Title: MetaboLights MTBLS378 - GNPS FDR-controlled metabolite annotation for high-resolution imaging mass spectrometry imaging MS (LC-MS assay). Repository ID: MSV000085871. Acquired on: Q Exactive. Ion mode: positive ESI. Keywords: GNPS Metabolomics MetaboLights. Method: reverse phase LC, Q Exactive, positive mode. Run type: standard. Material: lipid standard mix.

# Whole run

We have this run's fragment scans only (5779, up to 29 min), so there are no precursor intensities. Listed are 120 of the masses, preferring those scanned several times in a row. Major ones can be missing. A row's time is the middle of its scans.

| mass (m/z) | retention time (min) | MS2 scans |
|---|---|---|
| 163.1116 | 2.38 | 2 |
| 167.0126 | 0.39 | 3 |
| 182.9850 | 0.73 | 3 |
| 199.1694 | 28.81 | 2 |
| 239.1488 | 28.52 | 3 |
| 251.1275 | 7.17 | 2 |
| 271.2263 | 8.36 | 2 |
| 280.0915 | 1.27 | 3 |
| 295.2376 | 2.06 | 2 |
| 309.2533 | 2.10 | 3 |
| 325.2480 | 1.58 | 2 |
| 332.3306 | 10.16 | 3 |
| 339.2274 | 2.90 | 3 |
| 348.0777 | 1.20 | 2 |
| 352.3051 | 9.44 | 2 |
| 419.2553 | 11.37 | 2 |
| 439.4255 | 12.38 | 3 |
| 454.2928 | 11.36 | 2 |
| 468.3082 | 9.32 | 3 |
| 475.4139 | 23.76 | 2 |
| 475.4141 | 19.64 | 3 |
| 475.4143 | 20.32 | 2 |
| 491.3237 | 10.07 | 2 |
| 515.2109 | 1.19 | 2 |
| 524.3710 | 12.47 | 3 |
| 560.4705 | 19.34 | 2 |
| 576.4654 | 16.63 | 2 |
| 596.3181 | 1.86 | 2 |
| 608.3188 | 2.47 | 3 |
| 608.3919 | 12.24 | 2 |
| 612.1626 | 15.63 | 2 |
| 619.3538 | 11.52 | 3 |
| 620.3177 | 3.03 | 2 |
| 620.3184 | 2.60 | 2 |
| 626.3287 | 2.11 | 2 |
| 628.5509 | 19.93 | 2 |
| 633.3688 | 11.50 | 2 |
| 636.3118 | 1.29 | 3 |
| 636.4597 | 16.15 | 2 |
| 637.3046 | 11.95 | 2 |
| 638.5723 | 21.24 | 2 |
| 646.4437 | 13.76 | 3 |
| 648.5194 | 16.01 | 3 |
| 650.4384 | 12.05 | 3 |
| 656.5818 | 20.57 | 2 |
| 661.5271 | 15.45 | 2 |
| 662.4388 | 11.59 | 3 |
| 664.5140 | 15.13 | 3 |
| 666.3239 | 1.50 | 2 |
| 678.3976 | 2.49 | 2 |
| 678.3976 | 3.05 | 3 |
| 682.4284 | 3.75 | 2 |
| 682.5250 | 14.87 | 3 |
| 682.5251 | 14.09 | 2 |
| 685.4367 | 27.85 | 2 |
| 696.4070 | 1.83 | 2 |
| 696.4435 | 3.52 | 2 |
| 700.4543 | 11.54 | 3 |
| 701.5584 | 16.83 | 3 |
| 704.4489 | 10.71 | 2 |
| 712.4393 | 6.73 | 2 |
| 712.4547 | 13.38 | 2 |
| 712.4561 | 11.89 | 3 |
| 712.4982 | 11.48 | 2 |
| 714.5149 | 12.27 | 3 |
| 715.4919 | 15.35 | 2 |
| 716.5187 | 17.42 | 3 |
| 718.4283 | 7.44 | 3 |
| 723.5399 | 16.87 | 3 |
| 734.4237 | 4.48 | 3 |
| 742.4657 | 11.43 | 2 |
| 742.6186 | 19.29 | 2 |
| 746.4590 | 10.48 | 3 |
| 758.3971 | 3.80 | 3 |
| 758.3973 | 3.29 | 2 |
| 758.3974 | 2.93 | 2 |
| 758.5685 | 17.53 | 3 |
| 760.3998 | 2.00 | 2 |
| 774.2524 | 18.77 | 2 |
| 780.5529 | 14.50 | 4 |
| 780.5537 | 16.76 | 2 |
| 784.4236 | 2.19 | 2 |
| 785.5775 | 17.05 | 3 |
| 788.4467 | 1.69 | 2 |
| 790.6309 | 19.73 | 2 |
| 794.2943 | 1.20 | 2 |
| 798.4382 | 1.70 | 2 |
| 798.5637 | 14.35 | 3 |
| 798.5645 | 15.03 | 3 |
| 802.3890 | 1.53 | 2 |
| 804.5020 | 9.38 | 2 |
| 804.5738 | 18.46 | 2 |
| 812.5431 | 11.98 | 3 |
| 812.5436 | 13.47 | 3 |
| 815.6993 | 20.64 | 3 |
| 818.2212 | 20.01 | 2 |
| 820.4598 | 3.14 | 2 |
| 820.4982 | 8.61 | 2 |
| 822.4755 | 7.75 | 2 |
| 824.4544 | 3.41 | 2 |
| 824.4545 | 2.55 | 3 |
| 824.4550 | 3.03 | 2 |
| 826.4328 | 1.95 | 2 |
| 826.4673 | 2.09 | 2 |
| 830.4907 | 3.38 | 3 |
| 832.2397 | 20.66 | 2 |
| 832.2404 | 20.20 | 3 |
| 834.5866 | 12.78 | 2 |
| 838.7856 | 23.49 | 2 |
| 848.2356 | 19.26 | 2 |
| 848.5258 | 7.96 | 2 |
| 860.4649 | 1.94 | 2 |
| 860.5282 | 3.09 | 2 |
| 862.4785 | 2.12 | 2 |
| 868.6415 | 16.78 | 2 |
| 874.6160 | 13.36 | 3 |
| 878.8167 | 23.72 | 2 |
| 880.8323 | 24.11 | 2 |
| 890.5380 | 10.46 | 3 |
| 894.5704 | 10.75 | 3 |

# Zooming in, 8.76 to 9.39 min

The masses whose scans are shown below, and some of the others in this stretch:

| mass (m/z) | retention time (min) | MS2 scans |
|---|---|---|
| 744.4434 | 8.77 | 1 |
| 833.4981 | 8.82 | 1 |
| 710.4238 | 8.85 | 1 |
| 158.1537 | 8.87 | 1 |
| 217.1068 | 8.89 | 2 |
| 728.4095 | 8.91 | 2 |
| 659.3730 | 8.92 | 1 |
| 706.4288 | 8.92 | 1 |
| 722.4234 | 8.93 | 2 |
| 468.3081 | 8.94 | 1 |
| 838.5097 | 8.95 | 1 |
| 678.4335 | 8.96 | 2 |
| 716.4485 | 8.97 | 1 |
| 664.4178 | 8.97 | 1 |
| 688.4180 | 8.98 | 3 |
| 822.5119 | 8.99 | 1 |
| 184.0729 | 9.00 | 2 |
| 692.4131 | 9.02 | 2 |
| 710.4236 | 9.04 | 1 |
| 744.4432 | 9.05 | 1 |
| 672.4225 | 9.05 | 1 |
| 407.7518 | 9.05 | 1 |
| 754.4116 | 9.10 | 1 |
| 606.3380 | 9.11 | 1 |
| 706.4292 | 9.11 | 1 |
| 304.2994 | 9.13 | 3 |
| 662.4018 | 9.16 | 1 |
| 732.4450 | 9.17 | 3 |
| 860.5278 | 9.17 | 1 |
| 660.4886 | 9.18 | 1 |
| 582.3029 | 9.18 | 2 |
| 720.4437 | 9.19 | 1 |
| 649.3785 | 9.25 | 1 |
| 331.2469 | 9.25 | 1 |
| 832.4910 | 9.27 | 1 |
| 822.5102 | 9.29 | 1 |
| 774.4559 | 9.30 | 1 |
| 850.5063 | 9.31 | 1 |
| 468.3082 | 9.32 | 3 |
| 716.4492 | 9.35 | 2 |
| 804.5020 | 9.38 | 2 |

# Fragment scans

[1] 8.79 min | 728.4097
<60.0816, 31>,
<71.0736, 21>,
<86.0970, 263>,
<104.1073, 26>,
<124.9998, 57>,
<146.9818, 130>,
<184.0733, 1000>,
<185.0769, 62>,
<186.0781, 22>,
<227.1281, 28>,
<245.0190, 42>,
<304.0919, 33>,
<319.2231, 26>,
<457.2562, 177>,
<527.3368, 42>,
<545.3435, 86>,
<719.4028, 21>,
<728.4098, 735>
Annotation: Tentative composition C35H64NNaO11P+. Another ion of the same compound would help confirm this.
Peaks: m/z 728.4098 C35H64NNaO11P+ precursor; m/z 545.3435 C32H50O5P+; m/z 245.0190 C7H11NaO6P+; m/z 146.9818 C2H5NaO4P+; m/z 86.0970 C5H12N+

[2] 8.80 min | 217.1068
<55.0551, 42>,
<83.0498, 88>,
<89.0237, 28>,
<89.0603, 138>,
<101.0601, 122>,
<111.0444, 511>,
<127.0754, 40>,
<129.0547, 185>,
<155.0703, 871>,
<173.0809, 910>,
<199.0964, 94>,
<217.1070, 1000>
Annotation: Ion formula C10H17O5+; adduct and structure open. Possibly formed in the source.
Peaks: m/z 217.1070 C10H17O5+ precursor; m/z 199.0964 C10H15O4+ loss of H2O; m/z 173.0809 C8H13O4+ loss of C2H4O; m/z 155.0703 C8H11O3+ loss of C2H6O2; m/z 129.0547 C6H9O3+ loss of C4H8O2; m/z 127.0754 C7H11O2+ loss of C3H6O3; m/z 111.0444 C6H7O2+ loss of C4H10O3; m/z 101.0601 C5H9O2+ loss of C5H8O3; m/z 89.0603 C4H9O2+ loss of C6H8O3; m/z 83.0498 C5H7O+ loss of C5H10O4; m/z 55.0551 C4H7+ loss of C6H10O5

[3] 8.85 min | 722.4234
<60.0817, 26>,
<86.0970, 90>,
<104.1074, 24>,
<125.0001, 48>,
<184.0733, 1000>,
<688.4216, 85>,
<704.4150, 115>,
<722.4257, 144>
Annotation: Best formula C35H64NO12P as [M+H]+; not identified further.
Peaks: m/z 722.4257 C35H65NO12P+ precursor; m/z 704.4150 C35H63NO11P+ loss of H2O; m/z 86.0970 C5H12N+

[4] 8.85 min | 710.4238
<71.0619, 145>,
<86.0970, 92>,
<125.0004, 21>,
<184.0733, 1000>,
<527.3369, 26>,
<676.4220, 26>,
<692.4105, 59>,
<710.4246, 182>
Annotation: [M+H]+ of C34H64NO12P; a weak lead is CCCCCOC(=O)CCCCCCC(=O)OCC(COP(=O)([O-])OCC[N+](C)(C)C)OC(=O)CCCCCCC(=O)OCCCCC or something close to it. Class: Glycerophospholipids.
Possible structures for C34H64NO12P [M+H]+ (probability): CCCCCOC(=O)CCCCCCC(=O)OCC(COP(=O)([O-])OCC[N+](C)(C)C)OC(=O)CCCCCCC(=O)OCCCCC, p=0.13; CCCCCCCCOC(=O)CCCCCCCC(=O)OCC(COP(=O)([O-])OCC[N+](C)(C)C)OC(=O)CCCCCCCC(=O)O (in silico), p=0.03; something else, p=0.84
Peaks: m/z 710.4246 C34H65NO12P+ precursor; m/z 86.0970 C5H12N+

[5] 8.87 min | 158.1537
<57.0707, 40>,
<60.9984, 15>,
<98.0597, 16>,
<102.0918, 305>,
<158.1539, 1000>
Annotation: Ion C9H20NO+, likely [M+H]+ of C9H19NO; structure open.
Peaks: m/z 158.1539 C9H20NO+ precursor; m/z 102.0918 C5H12NO+ loss of C4H8; m/z 57.0707 C4H9+ loss of C5H11NO

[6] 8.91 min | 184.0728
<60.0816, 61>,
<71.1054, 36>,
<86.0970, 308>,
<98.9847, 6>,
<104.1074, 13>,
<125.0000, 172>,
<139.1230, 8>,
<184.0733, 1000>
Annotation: Ion formula C5H15NO4P+; adduct and structure open. Possibly formed in the source.
Peaks: m/z 104.1074 C5H14NO+ loss of HPO3; m/z 86.0970 C5H12N+ loss of H3PO4; m/z 60.0816 C3H10N+ loss of C2H5O4P

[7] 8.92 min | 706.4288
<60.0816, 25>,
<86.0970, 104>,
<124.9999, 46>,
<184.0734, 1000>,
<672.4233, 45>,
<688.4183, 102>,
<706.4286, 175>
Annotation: Tentative composition C35H65NO11P+.
Peaks: m/z 706.4286 C35H65NO11P+ precursor; m/z 86.0970 C5H12N+

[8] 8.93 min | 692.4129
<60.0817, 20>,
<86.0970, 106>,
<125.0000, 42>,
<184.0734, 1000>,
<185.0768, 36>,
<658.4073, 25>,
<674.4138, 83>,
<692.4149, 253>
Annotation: Ion C34H63NO11P+, likely [M+H]+ of C34H62NO11P; structure open. Class: Glycerophospholipids.
Peaks: m/z 692.4149 C34H63NO11P+ precursor; m/z 86.0970 C5H12N+

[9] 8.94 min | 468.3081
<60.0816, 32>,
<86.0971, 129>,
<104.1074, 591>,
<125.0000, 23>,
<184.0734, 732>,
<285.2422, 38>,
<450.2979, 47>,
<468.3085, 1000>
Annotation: Lipid: LPC 14:0 (C22H46NO7P, [M+H]+). Branching and the place of the chain on the backbone are not determined.
Peaks: m/z 468.3085 C22H47NO7P+ precursor; m/z 104.1074 C5H14NO+; m/z 86.0971 C5H12N+; m/z 60.0816 C3H10N+

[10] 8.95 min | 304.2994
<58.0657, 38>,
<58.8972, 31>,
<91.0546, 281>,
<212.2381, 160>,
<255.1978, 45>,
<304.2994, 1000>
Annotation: Ion formula C21H38N+; adduct and structure open. Class: Benzene and substituted derivatives.
Peaks: m/z 304.2994 C21H38N+ precursor; m/z 212.2381 C14H30N+ loss of C7H8; m/z 91.0546 C7H7+; m/z 58.0657 C3H8N+

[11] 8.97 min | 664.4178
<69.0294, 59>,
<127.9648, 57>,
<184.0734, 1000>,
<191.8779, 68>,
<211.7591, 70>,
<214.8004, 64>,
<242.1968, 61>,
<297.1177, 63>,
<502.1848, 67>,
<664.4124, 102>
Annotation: Tentative composition C33H63NO10P+.

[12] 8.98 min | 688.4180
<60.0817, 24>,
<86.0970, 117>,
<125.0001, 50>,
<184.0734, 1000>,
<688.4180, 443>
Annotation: Ion C35H63NO10P+, likely [M+H]+ of C35H62NO10P; structure open.
Peaks: m/z 688.4180 C35H63NO10P+ precursor; m/z 86.0970 C5H12N+

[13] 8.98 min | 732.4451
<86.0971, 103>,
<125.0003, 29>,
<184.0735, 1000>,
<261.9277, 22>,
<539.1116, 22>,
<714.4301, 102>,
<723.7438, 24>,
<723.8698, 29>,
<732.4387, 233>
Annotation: Ranked ion formulas (unconfirmed): C37H67NO11P+, score 0.08. Small ions: 86.0971 C5H12N+.

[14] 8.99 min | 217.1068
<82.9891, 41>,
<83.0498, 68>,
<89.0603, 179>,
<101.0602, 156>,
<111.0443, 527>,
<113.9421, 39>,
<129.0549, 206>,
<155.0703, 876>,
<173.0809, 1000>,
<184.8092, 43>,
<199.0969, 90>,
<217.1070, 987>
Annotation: Ion formula C10H17O5+; adduct and structure open. Possibly formed in the source.
Peaks: m/z 217.1070 C10H17O5+ precursor; m/z 199.0969 C10H15O4+ loss of H2O; m/z 173.0809 C8H13O4+ loss of C2H4O; m/z 155.0703 C8H11O3+ loss of C2H6O2; m/z 129.0549 C6H9O3+ loss of C4H8O2; m/z 111.0443 C6H7O2+ loss of C4H10O3; m/z 101.0602 C5H9O2+ loss of C5H8O3; m/z 89.0603 C4H9O2+ loss of C6H8O3; m/z 83.0498 C5H7O+ loss of C5H10O4

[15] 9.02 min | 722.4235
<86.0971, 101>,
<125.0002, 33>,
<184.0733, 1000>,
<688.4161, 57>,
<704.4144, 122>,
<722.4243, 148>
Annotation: Losses from the precursor: H2O to 704.4144. Small ions: 86.0971 C5H12N+.

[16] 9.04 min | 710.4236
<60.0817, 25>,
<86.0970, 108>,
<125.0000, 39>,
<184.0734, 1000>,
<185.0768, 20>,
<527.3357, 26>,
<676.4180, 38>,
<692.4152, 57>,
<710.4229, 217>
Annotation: [M+H]+ of C34H64NO12P; a weak lead is CCCCCOC(=O)CCCCCCC(=O)OCC(COP(=O)([O-])OCC[N+](C)(C)C)OC(=O)CCCCCCC(=O)OCCCCC or something close to it. Class: Glycerophospholipids.
Possible structures for C34H64NO12P [M+H]+ (probability): CCCCCOC(=O)CCCCCCC(=O)OCC(COP(=O)([O-])OCC[N+](C)(C)C)OC(=O)CCCCCCC(=O)OCCCCC, p=0.13; CCCCCCCCOC(=O)CCCCCCCC(=O)OCC(COP(=O)([O-])OCC[N+](C)(C)C)OC(=O)CCCCCCCC(=O)O (in silico), p=0.03; something else, p=0.84
Peaks: m/z 710.4229 C34H65NO12P+ precursor; m/z 692.4152 C34H63NO11P+ loss of H2O; m/z 86.0970 C5H12N+

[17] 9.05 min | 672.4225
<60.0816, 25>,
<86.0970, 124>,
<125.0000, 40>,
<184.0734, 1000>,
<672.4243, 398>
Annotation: Ion formula C35H63NO9P+; adduct and structure open. Class: Glycerophospholipids.
Peaks: m/z 672.4243 C35H63NO9P+ precursor; m/z 86.0970 C5H12N+

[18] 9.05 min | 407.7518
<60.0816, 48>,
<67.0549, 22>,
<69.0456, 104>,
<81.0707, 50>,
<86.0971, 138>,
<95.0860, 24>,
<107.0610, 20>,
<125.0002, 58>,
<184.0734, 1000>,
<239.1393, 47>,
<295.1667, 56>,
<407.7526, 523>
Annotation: Small ions: 86.0971 C5H12N+, 69.0456 C3H5N2+.

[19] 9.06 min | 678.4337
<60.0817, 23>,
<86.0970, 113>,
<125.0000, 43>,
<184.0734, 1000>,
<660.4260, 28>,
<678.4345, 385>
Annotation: Ranked ion formulas (unconfirmed): C34H65NO10P+, score 0.85; C39H61NNaO7+, score 0.10. The first would be C34H64NO10P as [M+H]+. Small ions: 86.0970 C5H12N+.

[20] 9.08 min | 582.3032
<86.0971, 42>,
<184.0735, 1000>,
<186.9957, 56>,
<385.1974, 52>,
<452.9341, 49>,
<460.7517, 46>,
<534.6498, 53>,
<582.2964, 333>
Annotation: Ranked ion formulas (unconfirmed): C26H49NO11P+, score 0.22.

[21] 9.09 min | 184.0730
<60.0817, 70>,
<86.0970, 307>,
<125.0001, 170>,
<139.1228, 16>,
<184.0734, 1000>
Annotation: Ion formula C5H15NO4P+; adduct and structure open. Possibly formed in the source.
Peaks: m/z 86.0970 C5H12N+ loss of H3PO4; m/z 60.0817 C3H10N+ loss of C2H5O4P

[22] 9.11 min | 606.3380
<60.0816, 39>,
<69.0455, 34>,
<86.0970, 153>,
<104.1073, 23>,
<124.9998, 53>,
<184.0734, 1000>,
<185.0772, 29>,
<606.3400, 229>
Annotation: Tentative composition C29H53NO10P+.
Peaks: m/z 606.3400 C29H53NO10P+ precursor; m/z 86.0970 C5H12N+

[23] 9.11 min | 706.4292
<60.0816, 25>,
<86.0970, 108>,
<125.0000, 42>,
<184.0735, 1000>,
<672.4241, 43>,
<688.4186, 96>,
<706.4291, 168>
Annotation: Tentative composition C35H65NO11P+.
Peaks: m/z 706.4291 C35H65NO11P+ precursor; m/z 688.4186 C35H63NO10P+ loss of H2O; m/z 86.0970 C5H12N+

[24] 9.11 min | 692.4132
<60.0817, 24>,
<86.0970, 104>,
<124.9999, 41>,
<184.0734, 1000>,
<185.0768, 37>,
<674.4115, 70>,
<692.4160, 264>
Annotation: Ion C34H63NO11P+, likely [M+H]+ of C34H62NO11P; structure open. Class: Glycerophospholipids.
Peaks: m/z 692.4160 C34H63NO11P+ precursor; m/z 86.0970 C5H12N+

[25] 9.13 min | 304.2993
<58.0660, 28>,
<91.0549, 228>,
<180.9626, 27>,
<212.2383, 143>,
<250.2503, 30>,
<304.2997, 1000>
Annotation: Ion formula C21H38N+; adduct and structure open. Class: Benzene and substituted derivatives.
Peaks: m/z 304.2997 C21H38N+ precursor; m/z 212.2383 C14H30N+ loss of C7H8; m/z 91.0549 C7H7+; m/z 58.0660 C3H8N+

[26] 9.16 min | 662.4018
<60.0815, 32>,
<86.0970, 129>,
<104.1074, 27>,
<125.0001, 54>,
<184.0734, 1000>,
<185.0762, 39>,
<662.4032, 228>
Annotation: Tentative composition C33H61NO10P+.
Peaks: m/z 662.4032 C33H61NO10P+ precursor; m/z 86.0970 C5H12N+

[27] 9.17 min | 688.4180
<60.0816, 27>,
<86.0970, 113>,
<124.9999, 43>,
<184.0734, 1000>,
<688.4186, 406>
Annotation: Ion C35H63NO10P+, likely [M+H]+ of C35H62NO10P; structure open.
Peaks: m/z 688.4186 C35H63NO10P+ precursor; m/z 86.0970 C5H12N+

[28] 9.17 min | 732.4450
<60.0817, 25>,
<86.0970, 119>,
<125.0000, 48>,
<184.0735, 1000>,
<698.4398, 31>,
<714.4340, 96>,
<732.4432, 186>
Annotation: Tentative composition C37H67NO11P+.
Peaks: m/z 732.4432 C37H67NO11P+ precursor; m/z 86.0970 C5H12N+

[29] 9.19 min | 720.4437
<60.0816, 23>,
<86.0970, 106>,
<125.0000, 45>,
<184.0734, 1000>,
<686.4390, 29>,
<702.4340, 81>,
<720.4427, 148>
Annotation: Likely the lipid PC 28:3;O3 (C36H66NO11P, [M+H]+).
Peaks: m/z 720.4427 C36H67NO11P+ precursor; m/z 86.0970 C5H12N+

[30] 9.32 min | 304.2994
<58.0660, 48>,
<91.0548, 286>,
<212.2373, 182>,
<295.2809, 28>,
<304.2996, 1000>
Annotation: Benzododecinium, CCCCCCCCCCCC[N+](C)(C)Cc1ccccc1 or a close isomer (C21H38N, [M]+). Class: Benzene and substituted derivatives.
Peaks: m/z 304.2996 C21H38N+ precursor; m/z 212.2373 C14H30N+ loss of C7H8; m/z 91.0548 C7H7+; m/z 58.0660 C3H8N+

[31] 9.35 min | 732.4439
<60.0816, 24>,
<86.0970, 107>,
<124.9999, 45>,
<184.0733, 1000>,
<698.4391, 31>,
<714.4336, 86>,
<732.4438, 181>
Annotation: Tentative composition C37H67NO11P+.
Peaks: m/z 732.4438 C37H67NO11P+ precursor; m/z 86.0970 C5H12N+

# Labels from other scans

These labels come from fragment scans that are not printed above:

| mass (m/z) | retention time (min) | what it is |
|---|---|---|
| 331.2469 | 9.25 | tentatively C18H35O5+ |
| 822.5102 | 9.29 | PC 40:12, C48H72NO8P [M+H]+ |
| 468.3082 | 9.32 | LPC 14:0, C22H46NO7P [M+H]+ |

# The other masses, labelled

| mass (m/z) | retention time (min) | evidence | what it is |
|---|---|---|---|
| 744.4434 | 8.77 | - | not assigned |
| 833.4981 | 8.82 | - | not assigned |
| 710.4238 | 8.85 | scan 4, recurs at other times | tentatively CCCCCOC(=O)CCCCCCC(=O)OCC(COP(=O)([O-])OCC[N+](C)(C)C)OC(=O)CCCCCCC(=O)OCCCCC or an isomer, C34H64NO12P [M+H]+ (perhaps background, or a peak's tail) |
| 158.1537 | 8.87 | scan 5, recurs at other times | probably C9H19NO [M+H]+ (perhaps background, or a peak's tail) |
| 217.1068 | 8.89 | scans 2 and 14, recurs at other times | C10H17O5+ (perhaps background, or a peak's tail) |
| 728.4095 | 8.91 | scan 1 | tentatively C35H64NNaO11P+ |
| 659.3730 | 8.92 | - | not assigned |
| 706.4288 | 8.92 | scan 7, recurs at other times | tentatively C35H65NO11P+ (perhaps background, or a peak's tail) |
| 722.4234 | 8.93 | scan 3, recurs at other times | probably C35H64NO12P [M+H]+ (perhaps background, or a peak's tail) |
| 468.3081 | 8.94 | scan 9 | LPC 14:0, C22H46NO7P [M+H]+ |
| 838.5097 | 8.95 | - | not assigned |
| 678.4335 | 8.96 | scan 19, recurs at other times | not assigned (perhaps background, or a peak's tail) |
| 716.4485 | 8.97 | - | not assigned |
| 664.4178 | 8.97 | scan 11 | tentatively C33H63NO10P+ |
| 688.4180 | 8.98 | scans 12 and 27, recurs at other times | probably C35H62NO10P [M+H]+ (perhaps background, or a peak's tail) |
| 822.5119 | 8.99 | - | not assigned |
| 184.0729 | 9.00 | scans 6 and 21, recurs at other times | C5H15NO4P+ (perhaps background, or a peak's tail) |
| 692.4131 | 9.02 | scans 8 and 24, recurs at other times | probably C34H62NO11P [M+H]+ (perhaps background, or a peak's tail) |
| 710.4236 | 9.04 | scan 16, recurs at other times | tentatively CCCCCOC(=O)CCCCCCC(=O)OCC(COP(=O)([O-])OCC[N+](C)(C)C)OC(=O)CCCCCCC(=O)OCCCCC or an isomer, C34H64NO12P [M+H]+ (perhaps background, or a peak's tail) |
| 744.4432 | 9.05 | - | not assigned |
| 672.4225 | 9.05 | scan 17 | C35H63NO9P+ |
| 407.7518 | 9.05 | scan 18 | not assigned |
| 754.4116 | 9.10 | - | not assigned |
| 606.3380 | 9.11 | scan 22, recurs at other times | tentatively C29H53NO10P+ (perhaps background, or a peak's tail) |
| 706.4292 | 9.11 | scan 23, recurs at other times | tentatively C35H65NO11P+ (perhaps background, or a peak's tail) |
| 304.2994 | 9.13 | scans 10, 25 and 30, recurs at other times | Benzododecinium or an isomer, C21H38N [M]+, usually a lab contaminant (perhaps background, or a peak's tail) |
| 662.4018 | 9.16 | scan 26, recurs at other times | tentatively C33H61NO10P+ (perhaps background, or a peak's tail) |
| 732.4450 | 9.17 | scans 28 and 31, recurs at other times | tentatively C37H67NO11P+ (perhaps background, or a peak's tail) |
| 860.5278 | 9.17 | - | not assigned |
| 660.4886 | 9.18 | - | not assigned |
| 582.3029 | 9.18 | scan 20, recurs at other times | not assigned (perhaps background, or a peak's tail) |
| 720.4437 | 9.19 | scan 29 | likely PC 28:3;O3, C36H66NO11P [M+H]+ |
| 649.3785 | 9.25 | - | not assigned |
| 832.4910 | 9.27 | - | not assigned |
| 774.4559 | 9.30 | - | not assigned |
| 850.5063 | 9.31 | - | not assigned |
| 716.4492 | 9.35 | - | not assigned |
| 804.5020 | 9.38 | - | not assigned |